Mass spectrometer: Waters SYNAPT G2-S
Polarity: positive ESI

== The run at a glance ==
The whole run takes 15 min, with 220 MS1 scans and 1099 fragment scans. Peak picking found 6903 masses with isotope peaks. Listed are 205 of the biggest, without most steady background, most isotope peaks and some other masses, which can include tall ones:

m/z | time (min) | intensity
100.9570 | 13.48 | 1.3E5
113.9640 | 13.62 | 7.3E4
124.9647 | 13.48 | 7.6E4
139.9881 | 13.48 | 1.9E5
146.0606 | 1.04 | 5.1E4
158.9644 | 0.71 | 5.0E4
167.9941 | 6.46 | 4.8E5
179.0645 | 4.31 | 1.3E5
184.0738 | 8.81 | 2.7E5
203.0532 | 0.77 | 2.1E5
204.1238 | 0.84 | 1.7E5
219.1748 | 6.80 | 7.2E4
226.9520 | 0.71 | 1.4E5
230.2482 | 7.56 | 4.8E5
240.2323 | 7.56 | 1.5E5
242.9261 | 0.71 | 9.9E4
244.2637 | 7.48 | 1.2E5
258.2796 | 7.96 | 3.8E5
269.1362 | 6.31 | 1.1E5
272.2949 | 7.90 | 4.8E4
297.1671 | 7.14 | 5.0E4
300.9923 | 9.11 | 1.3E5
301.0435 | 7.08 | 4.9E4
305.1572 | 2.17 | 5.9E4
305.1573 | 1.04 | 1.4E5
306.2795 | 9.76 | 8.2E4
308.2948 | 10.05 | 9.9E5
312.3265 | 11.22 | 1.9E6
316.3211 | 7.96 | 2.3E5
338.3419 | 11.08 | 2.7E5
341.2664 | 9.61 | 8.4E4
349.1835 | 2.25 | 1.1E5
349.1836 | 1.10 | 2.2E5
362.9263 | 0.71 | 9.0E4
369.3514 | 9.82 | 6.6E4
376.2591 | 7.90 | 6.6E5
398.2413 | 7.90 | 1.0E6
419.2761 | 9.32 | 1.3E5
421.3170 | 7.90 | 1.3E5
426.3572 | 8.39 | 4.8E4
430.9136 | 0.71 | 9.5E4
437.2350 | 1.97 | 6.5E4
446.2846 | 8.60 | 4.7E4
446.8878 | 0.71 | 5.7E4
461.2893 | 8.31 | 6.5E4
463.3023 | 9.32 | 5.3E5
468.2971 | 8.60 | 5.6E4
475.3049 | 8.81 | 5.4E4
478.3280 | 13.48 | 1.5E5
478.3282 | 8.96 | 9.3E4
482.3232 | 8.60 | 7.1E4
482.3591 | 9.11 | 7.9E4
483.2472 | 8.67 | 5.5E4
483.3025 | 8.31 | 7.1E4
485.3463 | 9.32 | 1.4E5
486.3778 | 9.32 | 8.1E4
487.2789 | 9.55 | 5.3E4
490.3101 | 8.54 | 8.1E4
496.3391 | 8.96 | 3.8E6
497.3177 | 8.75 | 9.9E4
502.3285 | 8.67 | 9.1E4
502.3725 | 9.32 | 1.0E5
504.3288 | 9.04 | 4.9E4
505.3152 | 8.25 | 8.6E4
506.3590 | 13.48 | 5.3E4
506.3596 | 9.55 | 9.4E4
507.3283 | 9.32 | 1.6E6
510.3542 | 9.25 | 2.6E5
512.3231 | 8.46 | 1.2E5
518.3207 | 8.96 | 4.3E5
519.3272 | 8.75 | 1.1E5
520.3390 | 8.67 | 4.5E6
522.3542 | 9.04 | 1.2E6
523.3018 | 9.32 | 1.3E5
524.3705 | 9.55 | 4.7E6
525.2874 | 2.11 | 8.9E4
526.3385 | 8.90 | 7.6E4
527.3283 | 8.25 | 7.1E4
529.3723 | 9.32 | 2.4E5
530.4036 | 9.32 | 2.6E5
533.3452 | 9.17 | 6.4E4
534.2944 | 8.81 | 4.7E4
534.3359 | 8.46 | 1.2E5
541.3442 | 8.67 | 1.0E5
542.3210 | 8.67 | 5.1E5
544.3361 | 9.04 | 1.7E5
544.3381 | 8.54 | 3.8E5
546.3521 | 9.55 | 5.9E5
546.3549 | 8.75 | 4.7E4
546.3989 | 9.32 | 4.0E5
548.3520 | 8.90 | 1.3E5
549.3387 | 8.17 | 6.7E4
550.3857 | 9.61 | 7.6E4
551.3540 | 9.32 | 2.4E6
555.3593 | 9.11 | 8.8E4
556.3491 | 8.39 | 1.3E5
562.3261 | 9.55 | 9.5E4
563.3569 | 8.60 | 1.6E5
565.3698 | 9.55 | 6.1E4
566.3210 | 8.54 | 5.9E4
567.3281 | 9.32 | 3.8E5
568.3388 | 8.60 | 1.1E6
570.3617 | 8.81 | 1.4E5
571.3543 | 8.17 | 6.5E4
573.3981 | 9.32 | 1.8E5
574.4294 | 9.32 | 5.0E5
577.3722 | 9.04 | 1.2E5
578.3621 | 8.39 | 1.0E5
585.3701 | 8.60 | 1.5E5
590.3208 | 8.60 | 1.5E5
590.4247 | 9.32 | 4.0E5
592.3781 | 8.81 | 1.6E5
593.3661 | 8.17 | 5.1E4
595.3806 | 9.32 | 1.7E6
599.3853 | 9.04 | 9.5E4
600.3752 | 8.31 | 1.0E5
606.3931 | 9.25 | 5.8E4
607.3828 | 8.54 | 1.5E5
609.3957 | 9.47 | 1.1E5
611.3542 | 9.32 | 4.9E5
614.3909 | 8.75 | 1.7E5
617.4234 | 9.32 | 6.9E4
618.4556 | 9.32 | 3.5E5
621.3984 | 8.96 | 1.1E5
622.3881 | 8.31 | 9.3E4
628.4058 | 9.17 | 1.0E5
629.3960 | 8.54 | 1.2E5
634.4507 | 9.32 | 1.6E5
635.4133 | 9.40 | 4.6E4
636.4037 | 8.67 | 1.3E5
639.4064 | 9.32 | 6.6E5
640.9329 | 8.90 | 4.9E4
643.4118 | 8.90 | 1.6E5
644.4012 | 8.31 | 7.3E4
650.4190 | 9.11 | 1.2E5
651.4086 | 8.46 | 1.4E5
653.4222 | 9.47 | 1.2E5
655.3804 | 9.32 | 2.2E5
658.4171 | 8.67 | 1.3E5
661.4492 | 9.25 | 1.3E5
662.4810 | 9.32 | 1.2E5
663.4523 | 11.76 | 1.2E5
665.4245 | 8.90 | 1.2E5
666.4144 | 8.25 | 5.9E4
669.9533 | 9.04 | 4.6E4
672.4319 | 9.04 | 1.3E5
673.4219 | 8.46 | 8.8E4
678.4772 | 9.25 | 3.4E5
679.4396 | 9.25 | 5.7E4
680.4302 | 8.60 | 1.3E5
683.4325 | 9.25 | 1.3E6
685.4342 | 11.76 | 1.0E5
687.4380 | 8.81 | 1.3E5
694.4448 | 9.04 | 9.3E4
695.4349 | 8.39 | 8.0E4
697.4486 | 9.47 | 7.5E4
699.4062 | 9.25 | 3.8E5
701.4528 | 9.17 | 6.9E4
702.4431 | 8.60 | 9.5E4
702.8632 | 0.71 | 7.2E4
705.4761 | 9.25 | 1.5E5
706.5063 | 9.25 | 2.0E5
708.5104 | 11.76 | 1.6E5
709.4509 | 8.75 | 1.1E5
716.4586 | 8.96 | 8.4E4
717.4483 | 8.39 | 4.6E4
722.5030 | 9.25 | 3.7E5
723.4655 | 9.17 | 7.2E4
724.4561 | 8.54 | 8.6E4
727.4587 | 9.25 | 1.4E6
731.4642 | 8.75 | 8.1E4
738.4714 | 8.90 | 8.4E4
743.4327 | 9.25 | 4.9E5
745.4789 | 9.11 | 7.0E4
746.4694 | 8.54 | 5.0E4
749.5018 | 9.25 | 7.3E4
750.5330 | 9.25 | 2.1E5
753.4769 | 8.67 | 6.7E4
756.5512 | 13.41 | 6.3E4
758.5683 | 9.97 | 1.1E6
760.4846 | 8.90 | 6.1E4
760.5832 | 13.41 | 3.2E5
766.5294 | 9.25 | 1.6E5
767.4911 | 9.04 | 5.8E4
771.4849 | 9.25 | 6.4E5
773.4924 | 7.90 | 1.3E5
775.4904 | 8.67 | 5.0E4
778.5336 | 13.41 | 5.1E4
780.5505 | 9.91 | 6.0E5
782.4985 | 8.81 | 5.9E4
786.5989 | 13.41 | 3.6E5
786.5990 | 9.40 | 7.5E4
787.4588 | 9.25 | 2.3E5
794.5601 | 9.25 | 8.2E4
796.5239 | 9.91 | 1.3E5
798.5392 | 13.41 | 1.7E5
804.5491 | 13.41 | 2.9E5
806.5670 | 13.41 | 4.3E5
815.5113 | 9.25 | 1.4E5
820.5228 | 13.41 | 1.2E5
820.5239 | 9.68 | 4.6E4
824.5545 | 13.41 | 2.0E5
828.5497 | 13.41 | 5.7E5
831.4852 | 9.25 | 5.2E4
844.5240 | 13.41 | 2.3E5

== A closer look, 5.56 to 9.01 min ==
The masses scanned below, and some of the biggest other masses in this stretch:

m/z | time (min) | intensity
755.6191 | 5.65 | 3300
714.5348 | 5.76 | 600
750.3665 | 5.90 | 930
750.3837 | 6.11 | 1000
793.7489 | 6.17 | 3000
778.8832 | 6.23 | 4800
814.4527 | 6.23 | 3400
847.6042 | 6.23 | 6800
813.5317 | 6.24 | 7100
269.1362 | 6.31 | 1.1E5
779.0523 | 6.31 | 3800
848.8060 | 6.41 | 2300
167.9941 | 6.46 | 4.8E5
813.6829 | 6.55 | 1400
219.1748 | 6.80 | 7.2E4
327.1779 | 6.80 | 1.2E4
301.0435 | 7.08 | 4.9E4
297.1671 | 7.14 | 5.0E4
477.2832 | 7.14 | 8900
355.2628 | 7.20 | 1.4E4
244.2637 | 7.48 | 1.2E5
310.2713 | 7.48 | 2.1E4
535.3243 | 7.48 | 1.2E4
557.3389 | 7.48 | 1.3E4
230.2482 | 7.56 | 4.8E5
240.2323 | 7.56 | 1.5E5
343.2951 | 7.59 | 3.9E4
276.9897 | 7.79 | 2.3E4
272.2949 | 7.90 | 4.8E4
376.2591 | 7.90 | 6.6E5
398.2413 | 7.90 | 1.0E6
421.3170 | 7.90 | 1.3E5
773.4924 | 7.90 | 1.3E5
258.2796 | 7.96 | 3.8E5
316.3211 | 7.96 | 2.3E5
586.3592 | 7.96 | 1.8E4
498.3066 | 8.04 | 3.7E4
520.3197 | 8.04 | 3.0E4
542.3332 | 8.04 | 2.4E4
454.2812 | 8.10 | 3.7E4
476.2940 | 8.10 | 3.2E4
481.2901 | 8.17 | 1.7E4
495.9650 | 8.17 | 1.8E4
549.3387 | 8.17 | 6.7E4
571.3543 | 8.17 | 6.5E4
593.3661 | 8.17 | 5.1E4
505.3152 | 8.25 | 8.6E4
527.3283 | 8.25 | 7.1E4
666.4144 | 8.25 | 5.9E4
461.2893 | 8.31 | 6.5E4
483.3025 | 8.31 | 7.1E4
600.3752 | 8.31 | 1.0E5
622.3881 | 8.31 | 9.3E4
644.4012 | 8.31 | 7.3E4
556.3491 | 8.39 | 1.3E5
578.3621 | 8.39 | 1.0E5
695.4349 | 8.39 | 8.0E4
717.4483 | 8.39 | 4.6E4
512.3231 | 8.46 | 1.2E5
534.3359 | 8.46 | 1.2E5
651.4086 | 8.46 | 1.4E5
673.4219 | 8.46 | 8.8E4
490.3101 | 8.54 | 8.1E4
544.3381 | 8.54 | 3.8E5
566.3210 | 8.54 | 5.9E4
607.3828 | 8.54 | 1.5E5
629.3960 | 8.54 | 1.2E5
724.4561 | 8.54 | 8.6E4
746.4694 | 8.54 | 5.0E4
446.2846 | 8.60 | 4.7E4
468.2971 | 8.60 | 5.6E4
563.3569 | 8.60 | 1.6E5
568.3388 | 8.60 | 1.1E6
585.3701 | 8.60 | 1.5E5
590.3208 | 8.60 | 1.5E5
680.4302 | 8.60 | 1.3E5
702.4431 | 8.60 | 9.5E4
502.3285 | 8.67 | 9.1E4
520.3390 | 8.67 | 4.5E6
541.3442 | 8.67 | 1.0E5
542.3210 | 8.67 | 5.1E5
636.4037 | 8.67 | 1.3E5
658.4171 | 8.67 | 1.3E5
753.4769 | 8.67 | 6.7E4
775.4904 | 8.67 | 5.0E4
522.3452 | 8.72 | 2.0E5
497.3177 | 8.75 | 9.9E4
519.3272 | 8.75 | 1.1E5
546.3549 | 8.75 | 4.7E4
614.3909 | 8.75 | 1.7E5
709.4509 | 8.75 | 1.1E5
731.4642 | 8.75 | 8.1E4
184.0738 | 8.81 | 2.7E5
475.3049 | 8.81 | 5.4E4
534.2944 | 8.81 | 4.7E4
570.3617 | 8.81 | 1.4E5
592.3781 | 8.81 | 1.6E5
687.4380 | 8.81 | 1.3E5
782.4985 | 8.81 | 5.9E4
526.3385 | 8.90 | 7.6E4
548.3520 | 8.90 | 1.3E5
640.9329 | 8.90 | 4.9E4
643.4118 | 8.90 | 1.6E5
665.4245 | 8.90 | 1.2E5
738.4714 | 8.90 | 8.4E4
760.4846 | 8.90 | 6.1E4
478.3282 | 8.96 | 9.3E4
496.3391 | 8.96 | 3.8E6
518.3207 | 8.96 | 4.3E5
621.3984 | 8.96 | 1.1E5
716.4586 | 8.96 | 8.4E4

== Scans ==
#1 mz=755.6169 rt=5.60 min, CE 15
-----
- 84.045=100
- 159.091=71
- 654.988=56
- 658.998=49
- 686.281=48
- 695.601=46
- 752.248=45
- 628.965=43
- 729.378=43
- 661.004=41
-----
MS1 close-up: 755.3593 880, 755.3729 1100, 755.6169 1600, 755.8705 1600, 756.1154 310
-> Losses from the precursor: C2H4O2 to 695.601. The spectrum may be mixed.

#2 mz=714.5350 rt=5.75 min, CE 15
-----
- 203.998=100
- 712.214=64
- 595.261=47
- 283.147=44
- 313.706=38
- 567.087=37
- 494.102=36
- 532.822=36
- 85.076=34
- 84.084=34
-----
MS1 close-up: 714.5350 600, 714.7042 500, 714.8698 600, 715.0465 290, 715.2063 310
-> Unassigned. The spectrum may be mixed.

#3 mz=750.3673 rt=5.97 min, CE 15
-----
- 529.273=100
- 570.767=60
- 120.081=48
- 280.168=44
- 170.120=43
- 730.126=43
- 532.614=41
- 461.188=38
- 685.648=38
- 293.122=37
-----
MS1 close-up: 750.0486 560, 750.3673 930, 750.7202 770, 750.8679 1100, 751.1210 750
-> Unassigned. The spectrum may be mixed.

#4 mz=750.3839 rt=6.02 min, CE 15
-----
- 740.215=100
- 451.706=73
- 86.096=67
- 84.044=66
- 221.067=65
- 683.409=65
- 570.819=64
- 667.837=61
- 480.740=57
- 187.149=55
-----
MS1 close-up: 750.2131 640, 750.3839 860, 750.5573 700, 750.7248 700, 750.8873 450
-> No annotation. The spectrum may be mixed.

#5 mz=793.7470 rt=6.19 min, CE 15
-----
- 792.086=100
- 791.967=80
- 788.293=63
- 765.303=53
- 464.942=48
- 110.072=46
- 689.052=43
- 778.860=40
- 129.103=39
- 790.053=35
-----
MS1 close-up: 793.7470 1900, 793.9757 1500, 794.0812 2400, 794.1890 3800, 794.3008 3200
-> Unassigned. The spectrum may be mixed.

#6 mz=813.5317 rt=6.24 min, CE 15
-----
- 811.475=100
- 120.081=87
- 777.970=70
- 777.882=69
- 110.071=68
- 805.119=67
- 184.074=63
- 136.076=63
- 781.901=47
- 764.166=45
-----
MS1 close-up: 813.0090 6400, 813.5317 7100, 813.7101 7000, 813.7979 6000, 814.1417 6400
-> Unassigned. The spectrum may be mixed.

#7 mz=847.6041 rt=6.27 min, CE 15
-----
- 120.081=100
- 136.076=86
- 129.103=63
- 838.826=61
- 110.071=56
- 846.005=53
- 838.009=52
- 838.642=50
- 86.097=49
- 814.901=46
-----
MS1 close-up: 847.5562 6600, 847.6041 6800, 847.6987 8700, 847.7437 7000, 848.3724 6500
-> No confident match or formula. The spectrum may be mixed.

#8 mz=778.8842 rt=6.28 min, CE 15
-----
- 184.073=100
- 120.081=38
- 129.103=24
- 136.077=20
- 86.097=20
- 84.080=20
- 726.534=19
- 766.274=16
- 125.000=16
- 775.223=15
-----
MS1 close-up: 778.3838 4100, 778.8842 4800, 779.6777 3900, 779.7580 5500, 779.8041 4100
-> No annotation. The spectrum may be mixed.

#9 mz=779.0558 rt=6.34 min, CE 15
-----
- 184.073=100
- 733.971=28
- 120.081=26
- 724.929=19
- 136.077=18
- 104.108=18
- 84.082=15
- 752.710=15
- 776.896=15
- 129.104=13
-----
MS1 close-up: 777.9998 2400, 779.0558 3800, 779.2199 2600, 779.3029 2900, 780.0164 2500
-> No annotation. The spectrum may be mixed.

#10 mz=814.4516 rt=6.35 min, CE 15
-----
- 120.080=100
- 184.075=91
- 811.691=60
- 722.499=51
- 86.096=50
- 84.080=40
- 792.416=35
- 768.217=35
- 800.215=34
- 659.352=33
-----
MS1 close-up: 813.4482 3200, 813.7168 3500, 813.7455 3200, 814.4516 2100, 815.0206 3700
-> No annotation. The spectrum may be mixed.

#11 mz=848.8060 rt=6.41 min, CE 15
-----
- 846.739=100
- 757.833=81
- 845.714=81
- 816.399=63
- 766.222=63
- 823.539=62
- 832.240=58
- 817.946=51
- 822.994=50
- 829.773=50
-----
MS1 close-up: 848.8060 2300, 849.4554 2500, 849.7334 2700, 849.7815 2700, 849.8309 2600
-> Unknown. The spectrum may be mixed.

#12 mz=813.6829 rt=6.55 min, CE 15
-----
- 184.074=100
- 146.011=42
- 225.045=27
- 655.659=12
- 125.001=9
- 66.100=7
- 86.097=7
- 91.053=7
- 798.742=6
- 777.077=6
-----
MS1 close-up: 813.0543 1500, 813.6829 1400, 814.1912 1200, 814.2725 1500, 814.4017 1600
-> Probably SM 42:2;O2, C47H93N2O6P, as [M+H]+. Confidence 0.76. The spectrum may be mixed.
Annotated peaks: 184.074: C5H15NO4P+; 125.001: C2H6O4P+; 86.097: C5H12N+

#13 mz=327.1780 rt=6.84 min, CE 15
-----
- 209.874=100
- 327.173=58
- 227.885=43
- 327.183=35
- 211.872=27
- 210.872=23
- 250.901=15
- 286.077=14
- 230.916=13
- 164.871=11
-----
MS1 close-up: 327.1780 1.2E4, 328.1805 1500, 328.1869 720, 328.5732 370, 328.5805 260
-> No confident match or formula.

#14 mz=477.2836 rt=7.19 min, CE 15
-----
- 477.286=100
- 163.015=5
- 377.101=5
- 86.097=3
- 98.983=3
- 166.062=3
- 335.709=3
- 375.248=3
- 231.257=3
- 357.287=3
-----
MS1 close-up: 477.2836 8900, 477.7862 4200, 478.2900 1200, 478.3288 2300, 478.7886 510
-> Likely multiply charged ion. This ion alone may not settle the call. Confidence 0.90.

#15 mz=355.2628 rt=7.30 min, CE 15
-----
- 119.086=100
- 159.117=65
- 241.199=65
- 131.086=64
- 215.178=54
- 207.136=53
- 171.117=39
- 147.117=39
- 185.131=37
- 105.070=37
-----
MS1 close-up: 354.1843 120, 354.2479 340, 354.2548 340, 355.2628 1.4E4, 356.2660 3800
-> Ion formula C24H35O2+; adduct and structure open.

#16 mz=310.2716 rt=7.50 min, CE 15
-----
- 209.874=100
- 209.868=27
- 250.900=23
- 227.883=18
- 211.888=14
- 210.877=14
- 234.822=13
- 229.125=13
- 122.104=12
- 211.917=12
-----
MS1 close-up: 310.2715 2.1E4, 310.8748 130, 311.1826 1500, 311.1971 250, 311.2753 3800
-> Tentative composition C17H37NNaO2+. This ion alone may not settle the call. Some main peaks are unassigned, so the spectrum may be mixed.

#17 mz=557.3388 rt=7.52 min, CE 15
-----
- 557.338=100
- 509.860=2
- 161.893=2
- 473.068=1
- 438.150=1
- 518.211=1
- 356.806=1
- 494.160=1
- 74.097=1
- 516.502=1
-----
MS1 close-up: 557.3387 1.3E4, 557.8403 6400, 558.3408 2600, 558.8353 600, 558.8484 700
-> Likely multiply charged ion. This ion alone may not settle the call. Confidence 0.90.

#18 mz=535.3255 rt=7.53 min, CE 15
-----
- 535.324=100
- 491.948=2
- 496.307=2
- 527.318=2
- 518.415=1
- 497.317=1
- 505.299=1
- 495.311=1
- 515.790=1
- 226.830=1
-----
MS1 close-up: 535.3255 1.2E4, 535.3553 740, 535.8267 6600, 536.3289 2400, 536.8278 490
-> Likely multiply charged ion. This ion alone may not settle the call. Confidence 0.90.

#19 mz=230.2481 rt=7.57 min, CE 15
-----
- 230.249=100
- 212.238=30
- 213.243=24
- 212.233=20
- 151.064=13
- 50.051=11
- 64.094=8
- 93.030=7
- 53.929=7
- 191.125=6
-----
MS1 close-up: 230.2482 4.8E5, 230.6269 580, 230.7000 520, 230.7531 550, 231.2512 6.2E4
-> Tentative composition C14H32NO+. This scan alone may not settle the call.

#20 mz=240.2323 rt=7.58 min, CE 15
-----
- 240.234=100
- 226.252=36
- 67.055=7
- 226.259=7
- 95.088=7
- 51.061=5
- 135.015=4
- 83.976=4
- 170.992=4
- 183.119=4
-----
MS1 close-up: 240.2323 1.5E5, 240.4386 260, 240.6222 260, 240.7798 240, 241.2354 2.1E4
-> Ion formula C15H30NO+; adduct and structure open. May be an in-source fragment.

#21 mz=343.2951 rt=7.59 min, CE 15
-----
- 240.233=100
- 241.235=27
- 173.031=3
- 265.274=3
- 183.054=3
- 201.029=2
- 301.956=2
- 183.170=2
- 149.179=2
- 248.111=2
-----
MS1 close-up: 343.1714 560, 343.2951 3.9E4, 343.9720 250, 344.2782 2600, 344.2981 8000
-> Ion formula C19H39N2O3+; adduct and structure open. This scan alone may not settle the call. Confidence 0.98.
Annotated peaks: 240.233: C15H30NO+

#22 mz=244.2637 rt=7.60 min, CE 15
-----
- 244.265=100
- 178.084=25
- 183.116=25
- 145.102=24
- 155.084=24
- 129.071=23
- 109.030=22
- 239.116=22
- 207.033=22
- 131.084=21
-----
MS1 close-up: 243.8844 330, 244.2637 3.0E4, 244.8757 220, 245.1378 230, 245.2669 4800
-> Tentative composition C15H34NO+. This scan alone may not settle the call. Some main peaks are unassigned, so the spectrum may be mixed.

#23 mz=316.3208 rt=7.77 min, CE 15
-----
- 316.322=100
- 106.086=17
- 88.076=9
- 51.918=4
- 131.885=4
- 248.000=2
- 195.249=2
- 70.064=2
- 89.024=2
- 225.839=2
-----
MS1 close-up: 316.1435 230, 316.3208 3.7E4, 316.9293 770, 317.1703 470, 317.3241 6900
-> Tentative composition C19H42NO2+. Confidence 0.80.
Possible structures for C19H38O2 [M+NH4]+ (probability): FA 19:0, CCCCCCCCCCCCCCCCCCC(=O)O, p=0.28; Methyl stearate, CCCCCCCCCCCCCCCCCC(=O)OC, p=0.09; other, p=0.63
Annotated peaks: 316.322: C19H42NO2+ precursor; 106.086: C4H12NO2+; 88.076: C4H10NO+; 70.064: C4H8N+

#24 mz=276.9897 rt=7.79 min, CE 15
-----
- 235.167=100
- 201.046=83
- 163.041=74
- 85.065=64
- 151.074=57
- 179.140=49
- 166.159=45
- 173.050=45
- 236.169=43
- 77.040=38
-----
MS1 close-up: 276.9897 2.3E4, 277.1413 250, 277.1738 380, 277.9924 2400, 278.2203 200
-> Unknown.

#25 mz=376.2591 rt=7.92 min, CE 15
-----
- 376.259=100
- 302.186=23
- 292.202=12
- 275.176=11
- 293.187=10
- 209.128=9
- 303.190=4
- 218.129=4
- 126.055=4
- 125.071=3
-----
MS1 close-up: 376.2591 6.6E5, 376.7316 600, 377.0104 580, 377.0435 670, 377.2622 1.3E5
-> Ion formula C21H34N3O3+; adduct and structure open.

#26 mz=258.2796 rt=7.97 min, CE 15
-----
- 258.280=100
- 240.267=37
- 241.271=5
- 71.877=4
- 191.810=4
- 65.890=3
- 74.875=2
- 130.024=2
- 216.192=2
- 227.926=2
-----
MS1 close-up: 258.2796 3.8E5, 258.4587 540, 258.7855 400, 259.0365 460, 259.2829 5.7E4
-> Tentative composition C16H36NO+.

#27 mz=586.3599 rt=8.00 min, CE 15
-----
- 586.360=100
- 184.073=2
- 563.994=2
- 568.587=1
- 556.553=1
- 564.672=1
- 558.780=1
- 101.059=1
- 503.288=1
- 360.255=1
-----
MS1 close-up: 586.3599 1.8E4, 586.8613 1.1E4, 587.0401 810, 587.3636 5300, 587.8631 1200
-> Likely multiply charged ion. This ion alone may not settle the call. Confidence 0.90.

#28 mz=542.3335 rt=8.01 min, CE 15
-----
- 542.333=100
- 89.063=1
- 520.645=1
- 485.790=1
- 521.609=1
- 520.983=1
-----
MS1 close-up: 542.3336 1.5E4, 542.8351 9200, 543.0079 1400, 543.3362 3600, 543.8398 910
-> Likely multiply charged ion. This ion alone may not settle the call. Confidence 0.90. The spectrum may be mixed.

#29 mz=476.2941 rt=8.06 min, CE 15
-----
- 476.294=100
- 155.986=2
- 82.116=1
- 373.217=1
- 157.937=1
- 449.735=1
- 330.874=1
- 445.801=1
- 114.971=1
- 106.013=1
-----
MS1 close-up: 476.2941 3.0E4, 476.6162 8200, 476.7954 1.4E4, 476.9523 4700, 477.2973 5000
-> Likely multiply charged ion. This ion alone may not settle the call. Confidence 0.90. The spectrum may be mixed.

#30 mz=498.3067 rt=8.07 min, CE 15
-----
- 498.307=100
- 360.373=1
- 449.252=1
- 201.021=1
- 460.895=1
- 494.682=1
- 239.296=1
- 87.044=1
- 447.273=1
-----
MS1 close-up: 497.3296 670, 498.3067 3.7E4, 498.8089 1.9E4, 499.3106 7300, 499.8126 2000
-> Likely multiply charged ion. This ion alone may not settle the call. Confidence 0.90.

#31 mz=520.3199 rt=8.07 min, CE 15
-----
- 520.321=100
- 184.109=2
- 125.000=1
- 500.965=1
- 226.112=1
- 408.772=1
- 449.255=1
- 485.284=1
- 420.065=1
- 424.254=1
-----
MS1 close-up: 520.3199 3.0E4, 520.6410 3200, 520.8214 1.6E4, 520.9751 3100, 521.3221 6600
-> Likely multiply charged ion. This ion alone may not settle the call. Confidence 0.90. The spectrum may be mixed.

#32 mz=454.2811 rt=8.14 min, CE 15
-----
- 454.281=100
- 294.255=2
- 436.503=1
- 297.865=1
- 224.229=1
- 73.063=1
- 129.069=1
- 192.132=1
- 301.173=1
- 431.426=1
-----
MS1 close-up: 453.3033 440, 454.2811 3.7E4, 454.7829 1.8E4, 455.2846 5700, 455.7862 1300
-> Likely multiply charged ion. This ion alone may not settle the call. Confidence 0.90.

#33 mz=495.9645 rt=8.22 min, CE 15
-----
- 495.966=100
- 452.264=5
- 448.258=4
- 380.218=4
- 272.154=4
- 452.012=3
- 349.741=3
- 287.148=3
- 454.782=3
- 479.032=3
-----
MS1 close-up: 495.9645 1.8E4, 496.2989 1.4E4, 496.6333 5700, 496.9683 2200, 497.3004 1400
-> Likely multiply charged ion. This ion alone may not settle the call. Confidence 0.90. The spectrum may be mixed.

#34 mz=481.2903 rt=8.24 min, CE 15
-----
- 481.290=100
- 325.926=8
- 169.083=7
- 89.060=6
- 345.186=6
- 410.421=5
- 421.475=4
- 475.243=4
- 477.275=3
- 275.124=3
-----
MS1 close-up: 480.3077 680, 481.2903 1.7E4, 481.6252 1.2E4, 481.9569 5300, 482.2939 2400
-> Likely multiply charged ion. This ion alone may not settle the call. Confidence 0.90. The spectrum may be mixed.

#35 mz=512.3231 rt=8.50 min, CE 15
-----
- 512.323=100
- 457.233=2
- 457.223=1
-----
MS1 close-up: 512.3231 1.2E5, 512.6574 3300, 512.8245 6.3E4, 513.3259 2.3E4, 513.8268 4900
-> Likely multiply charged ion. This ion alone may not settle the call. Confidence 0.90.

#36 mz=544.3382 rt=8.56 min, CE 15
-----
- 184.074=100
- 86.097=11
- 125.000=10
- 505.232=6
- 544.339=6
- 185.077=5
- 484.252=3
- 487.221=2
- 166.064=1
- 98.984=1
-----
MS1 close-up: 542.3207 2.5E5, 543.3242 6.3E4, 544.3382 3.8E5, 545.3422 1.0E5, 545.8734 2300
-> Tentatively the lipid LPC 20:4 (C28H50NO7P, [M+H]+). Confidence 0.53.
Annotated peaks: 544.339: C28H51NO7P+ precursor; 184.074: C5H15NO4P+; 125.000: C2H6O4P+; 86.097: C5H12N+

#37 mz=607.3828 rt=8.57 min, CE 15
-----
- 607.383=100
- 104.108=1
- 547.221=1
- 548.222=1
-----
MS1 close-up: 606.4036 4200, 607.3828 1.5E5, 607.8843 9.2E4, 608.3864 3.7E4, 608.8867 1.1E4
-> Likely multiply charged ion. This ion alone may not settle the call. Confidence 0.90.

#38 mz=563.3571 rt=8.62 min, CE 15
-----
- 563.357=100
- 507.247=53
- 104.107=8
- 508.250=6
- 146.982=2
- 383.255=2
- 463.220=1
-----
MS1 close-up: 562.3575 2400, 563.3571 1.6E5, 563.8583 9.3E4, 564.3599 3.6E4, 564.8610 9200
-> Likely multiply charged ion. This ion alone may not settle the call. Confidence 0.90.

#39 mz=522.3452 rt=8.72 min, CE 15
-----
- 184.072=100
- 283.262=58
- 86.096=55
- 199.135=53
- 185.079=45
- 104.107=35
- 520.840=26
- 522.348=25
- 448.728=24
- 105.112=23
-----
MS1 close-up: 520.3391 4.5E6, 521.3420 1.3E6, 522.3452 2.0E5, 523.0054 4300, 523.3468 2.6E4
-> No annotation.

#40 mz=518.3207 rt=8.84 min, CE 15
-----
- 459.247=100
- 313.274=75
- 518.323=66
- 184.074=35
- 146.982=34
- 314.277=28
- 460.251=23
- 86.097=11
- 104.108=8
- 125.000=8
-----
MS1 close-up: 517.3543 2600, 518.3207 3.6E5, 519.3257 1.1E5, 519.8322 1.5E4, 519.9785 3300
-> Ion formula C24H50NNaO7P+; adduct and structure open. Confidence 1.00.
Annotated peaks: 518.323: C24H50NNaO7P+ precursor; 313.274: C19H37O3+; 146.982: C2H5NaO4P+; 104.108: C5H14NO+; 86.097: C5H12N+

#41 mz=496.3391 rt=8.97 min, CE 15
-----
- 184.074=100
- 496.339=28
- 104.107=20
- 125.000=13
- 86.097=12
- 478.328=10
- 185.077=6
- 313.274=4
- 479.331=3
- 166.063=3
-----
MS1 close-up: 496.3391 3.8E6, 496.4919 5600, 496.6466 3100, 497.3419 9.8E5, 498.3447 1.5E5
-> lysophosphatidylcholine; LPC 16:0; C24H50NO7P; [M+H]+. The spectrum gives chain length, not branching or attachment site.
Annotated peaks: 496.339: C24H51NO7P+ precursor; 184.074: C5H15NO4P+; 125.000: C2H6O4P+; 104.107: C5H14NO+; 86.097: C5H12N+

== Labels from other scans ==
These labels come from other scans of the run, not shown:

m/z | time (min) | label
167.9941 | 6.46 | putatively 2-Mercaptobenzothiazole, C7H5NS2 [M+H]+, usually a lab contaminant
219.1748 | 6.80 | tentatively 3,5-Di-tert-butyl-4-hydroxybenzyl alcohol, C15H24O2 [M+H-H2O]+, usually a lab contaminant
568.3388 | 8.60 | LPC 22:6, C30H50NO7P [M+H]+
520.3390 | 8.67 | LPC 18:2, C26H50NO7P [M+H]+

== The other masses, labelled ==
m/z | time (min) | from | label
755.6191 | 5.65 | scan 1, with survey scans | probably an isotope peak of 755.1172
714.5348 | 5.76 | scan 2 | not assigned
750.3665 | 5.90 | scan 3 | not assigned
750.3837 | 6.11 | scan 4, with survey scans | probably an isotope peak of 750.0510
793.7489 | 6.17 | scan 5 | not assigned
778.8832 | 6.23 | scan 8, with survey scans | probably an isotope peak of 778.3829
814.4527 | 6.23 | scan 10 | not assigned
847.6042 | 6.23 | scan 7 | not assigned
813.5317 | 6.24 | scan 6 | not assigned
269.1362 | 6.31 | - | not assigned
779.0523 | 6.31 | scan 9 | not assigned
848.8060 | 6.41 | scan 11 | not assigned
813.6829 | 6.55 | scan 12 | likely SM 42:2;O2, C47H93N2O6P [M+H]+ (the spectrum may be mixed)
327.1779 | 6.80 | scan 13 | not assigned
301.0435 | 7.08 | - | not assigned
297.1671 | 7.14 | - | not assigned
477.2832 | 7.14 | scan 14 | probably a multiply charged ion, in a PEG-type series, so probably a contaminant
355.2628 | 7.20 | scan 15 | probably C24H35O2+
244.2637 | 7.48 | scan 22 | tentatively C15H34NO+ (the spectrum may be mixed)
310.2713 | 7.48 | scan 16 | tentatively C17H37NNaO2+ (the spectrum may be mixed)
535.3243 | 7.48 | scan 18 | probably a multiply charged ion, in a PEG-type series, so probably a contaminant
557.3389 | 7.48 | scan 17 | probably a multiply charged ion, in a PEG-type series, so probably a contaminant
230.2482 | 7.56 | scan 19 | tentatively C14H32NO+
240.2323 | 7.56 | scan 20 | probably C15H30NO+
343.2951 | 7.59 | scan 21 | probably C19H39N2O3+
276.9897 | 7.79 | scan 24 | not assigned
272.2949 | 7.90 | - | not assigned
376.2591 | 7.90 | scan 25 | probably C21H34N3O3+, which with 398.2413 and 773.4924 fits [M+H]+ of C21H33N3O3
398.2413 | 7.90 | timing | probably [M+Na]+ of the molecule that gives 376.2591 (C21H33N3O3)
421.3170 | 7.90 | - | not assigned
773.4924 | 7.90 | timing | probably [2M+Na]+ of the molecule that gives 376.2591 (C21H33N3O3)
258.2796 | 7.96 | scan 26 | tentatively C16H36NO+
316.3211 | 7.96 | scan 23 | tentatively C19H42NO2+
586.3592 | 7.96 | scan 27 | probably a multiply charged ion, in a PEG-type series, so probably a contaminant
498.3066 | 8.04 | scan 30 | probably a multiply charged ion, in a PEG-type series, so probably a contaminant
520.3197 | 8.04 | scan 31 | probably a multiply charged ion
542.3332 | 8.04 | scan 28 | probably a multiply charged ion, in a PEG-type series, so probably a contaminant
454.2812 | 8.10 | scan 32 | probably a multiply charged ion, in a PEG-type series, so probably a contaminant
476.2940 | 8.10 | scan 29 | probably a multiply charged ion, in a PEG-type series, so probably a contaminant
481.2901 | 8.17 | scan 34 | probably a multiply charged ion, in a PEG-type series, so probably a contaminant
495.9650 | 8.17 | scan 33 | probably a multiply charged ion, in a PEG-type series, so probably a contaminant
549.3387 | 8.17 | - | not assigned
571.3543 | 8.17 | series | probably a PEG-type polymer or detergent, in a series with steps of C2H4O
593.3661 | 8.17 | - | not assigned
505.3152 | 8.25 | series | probably a PEG-type polymer or detergent, in a series with steps of C2H4O
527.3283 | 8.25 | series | probably a PEG-type polymer or detergent, in a series with steps of C2H4O
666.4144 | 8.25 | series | probably a PEG-type polymer or detergent, in a series with steps of C2H4O
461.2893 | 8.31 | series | probably a PEG-type polymer or detergent, in a series with steps of C2H4O
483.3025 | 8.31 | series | probably a PEG-type polymer or detergent, in a series with steps of C2H4O
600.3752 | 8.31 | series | probably a PEG-type polymer or detergent, in a series with steps of C2H4O
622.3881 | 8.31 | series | probably a PEG-type polymer or detergent, in a series with steps of C2H4O
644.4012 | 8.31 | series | probably a PEG-type polymer or detergent, in a series with steps of C2H4O
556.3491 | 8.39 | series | probably a PEG-type polymer or detergent, in a series with steps of C2H4O
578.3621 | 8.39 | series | probably a PEG-type polymer or detergent, in a series with steps of C2H4O
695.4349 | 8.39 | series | probably a PEG-type polymer or detergent, in a series with steps of C2H4O
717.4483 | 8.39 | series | probably a PEG-type polymer or detergent, in a series with steps of C2H4O
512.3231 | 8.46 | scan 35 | probably a multiply charged ion, in a PEG-type series, so probably a contaminant
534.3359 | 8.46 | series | probably a PEG-type polymer or detergent, in a series with steps of C2H4O
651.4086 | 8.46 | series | probably a PEG-type polymer or detergent, in a series with steps of C2H4O
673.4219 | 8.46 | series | probably a PEG-type polymer or detergent, in a series with steps of C2H4O
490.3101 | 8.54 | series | probably a PEG-type polymer or detergent, in a series with steps of C2H4O
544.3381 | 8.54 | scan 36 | tentatively LPC 20:4, C28H50NO7P [M+H]+
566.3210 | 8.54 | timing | probably [M+Na]+ of the molecule that gives 544.3381 (tentatively LPC 20:4)
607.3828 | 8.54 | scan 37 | probably a multiply charged ion, in a PEG-type series, so probably a contaminant
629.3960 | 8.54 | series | probably a PEG-type polymer or detergent, in a series with steps of C2H4O
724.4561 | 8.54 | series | probably a PEG-type polymer or detergent, in a series with steps of C2H4O
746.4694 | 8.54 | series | probably a PEG-type polymer or detergent, in a series with steps of C2H4O
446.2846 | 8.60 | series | probably a PEG-type polymer or detergent, in a series with steps of C2H4O
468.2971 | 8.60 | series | probably a PEG-type polymer or detergent, in a series with steps of C2H4O
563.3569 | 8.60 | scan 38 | probably a multiply charged ion, in a PEG-type series, so probably a contaminant
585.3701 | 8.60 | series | probably a PEG-type polymer or detergent, in a series with steps of C2H4O
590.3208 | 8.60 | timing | probably [M+Na]+ of the molecule that gives 568.3388 (LPC 22:6)
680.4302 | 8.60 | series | probably a PEG-type polymer or detergent, in a series with steps of C2H4O
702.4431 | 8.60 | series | probably a PEG-type polymer or detergent, in a series with steps of C2H4O
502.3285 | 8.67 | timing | probably [M+H-H2O]+ of the molecule that gives 520.3390 (LPC 18:2)
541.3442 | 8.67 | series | probably a PEG-type polymer or detergent, in a series with steps of C2H4O
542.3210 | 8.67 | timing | probably [M+Na]+ of the molecule that gives 520.3390 (LPC 18:2)
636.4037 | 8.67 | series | probably a PEG-type polymer or detergent, in a series with steps of C2H4O
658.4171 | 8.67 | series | probably a PEG-type polymer or detergent, in a series with steps of C2H4O
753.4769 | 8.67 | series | probably a PEG-type polymer or detergent, in a series with steps of C2H4O
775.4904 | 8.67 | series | probably a PEG-type polymer or detergent, in a series with steps of C2H4O
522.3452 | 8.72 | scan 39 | not assigned
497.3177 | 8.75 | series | probably a PEG-type polymer or detergent, in a series with steps of C2H4O
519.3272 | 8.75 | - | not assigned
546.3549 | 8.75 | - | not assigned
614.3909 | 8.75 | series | probably a PEG-type polymer or detergent, in a series with steps of C2H4O
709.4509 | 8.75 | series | probably a PEG-type polymer or detergent, in a series with steps of C2H4O
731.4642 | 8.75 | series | probably a PEG-type polymer or detergent, in a series with steps of C2H4O
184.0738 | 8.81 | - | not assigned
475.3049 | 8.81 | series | probably a PEG-type polymer or detergent, in a series with steps of C2H4O
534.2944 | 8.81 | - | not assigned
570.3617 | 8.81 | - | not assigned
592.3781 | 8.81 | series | probably a PEG-type polymer or detergent, in a series with steps of C2H4O
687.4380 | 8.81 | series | probably a PEG-type polymer or detergent, in a series with steps of C2H4O
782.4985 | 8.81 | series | probably a PEG-type polymer or detergent, in a series with steps of C2H4O
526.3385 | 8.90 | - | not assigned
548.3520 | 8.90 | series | probably a PEG-type polymer or detergent, in a series with steps of C2H4O
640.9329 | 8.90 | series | probably a PEG-type polymer or detergent, in a series with steps of C2H4O
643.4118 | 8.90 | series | probably a PEG-type polymer or detergent, in a series with steps of C2H4O
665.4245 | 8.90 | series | probably a PEG-type polymer or detergent, in a series with steps of C2H4O
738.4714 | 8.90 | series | probably a PEG-type polymer or detergent, in a series with steps of C2H4O
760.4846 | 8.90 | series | probably a PEG-type polymer or detergent, in a series with steps of C2H4O
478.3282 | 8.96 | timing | probably [M+H-H2O]+ of the molecule that gives 496.3391 (LPC 16:0)
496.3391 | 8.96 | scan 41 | LPC 16:0, C24H50NO7P [M+H]+
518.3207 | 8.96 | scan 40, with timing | probably [M+Na]+ of the molecule that gives 496.3391 (LPC 16:0)
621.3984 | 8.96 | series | probably a PEG-type polymer or detergent, in a series with steps of C2H4O
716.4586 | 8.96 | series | probably a PEG-type polymer or detergent, in a series with steps of C2H4O

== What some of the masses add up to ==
- At 7.90 min, 3 masses probably come from one molecule, C21H33N3O3: 376.2591 [M+H]+, 398.2413 [M+Na]+ and 773.4924 [2M+Na]+.
- At 8.54 min, 2 masses probably come from one molecule, tentatively LPC 20:4 (C28H50NO7P): 544.3381 [M+H]+ and 566.3210 [M+Na]+.
- At 8.60 min, 2 masses probably come from one molecule, LPC 22:6 (C30H50NO7P): 568.3388 [M+H]+ and 590.3208 [M+Na]+.
- At 8.67 min, 3 masses probably come from one molecule, LPC 18:2 (C26H50NO7P): 520.3390 [M+H]+, 542.3210 [M+Na]+ and 502.3285 [M+H-H2O]+.
- At 8.96 min, 3 masses probably come from one molecule, LPC 16:0 (C24H50NO7P): 496.3391 [M+H]+, 518.3207 [M+Na]+ and 478.3282 [M+H-H2O]+.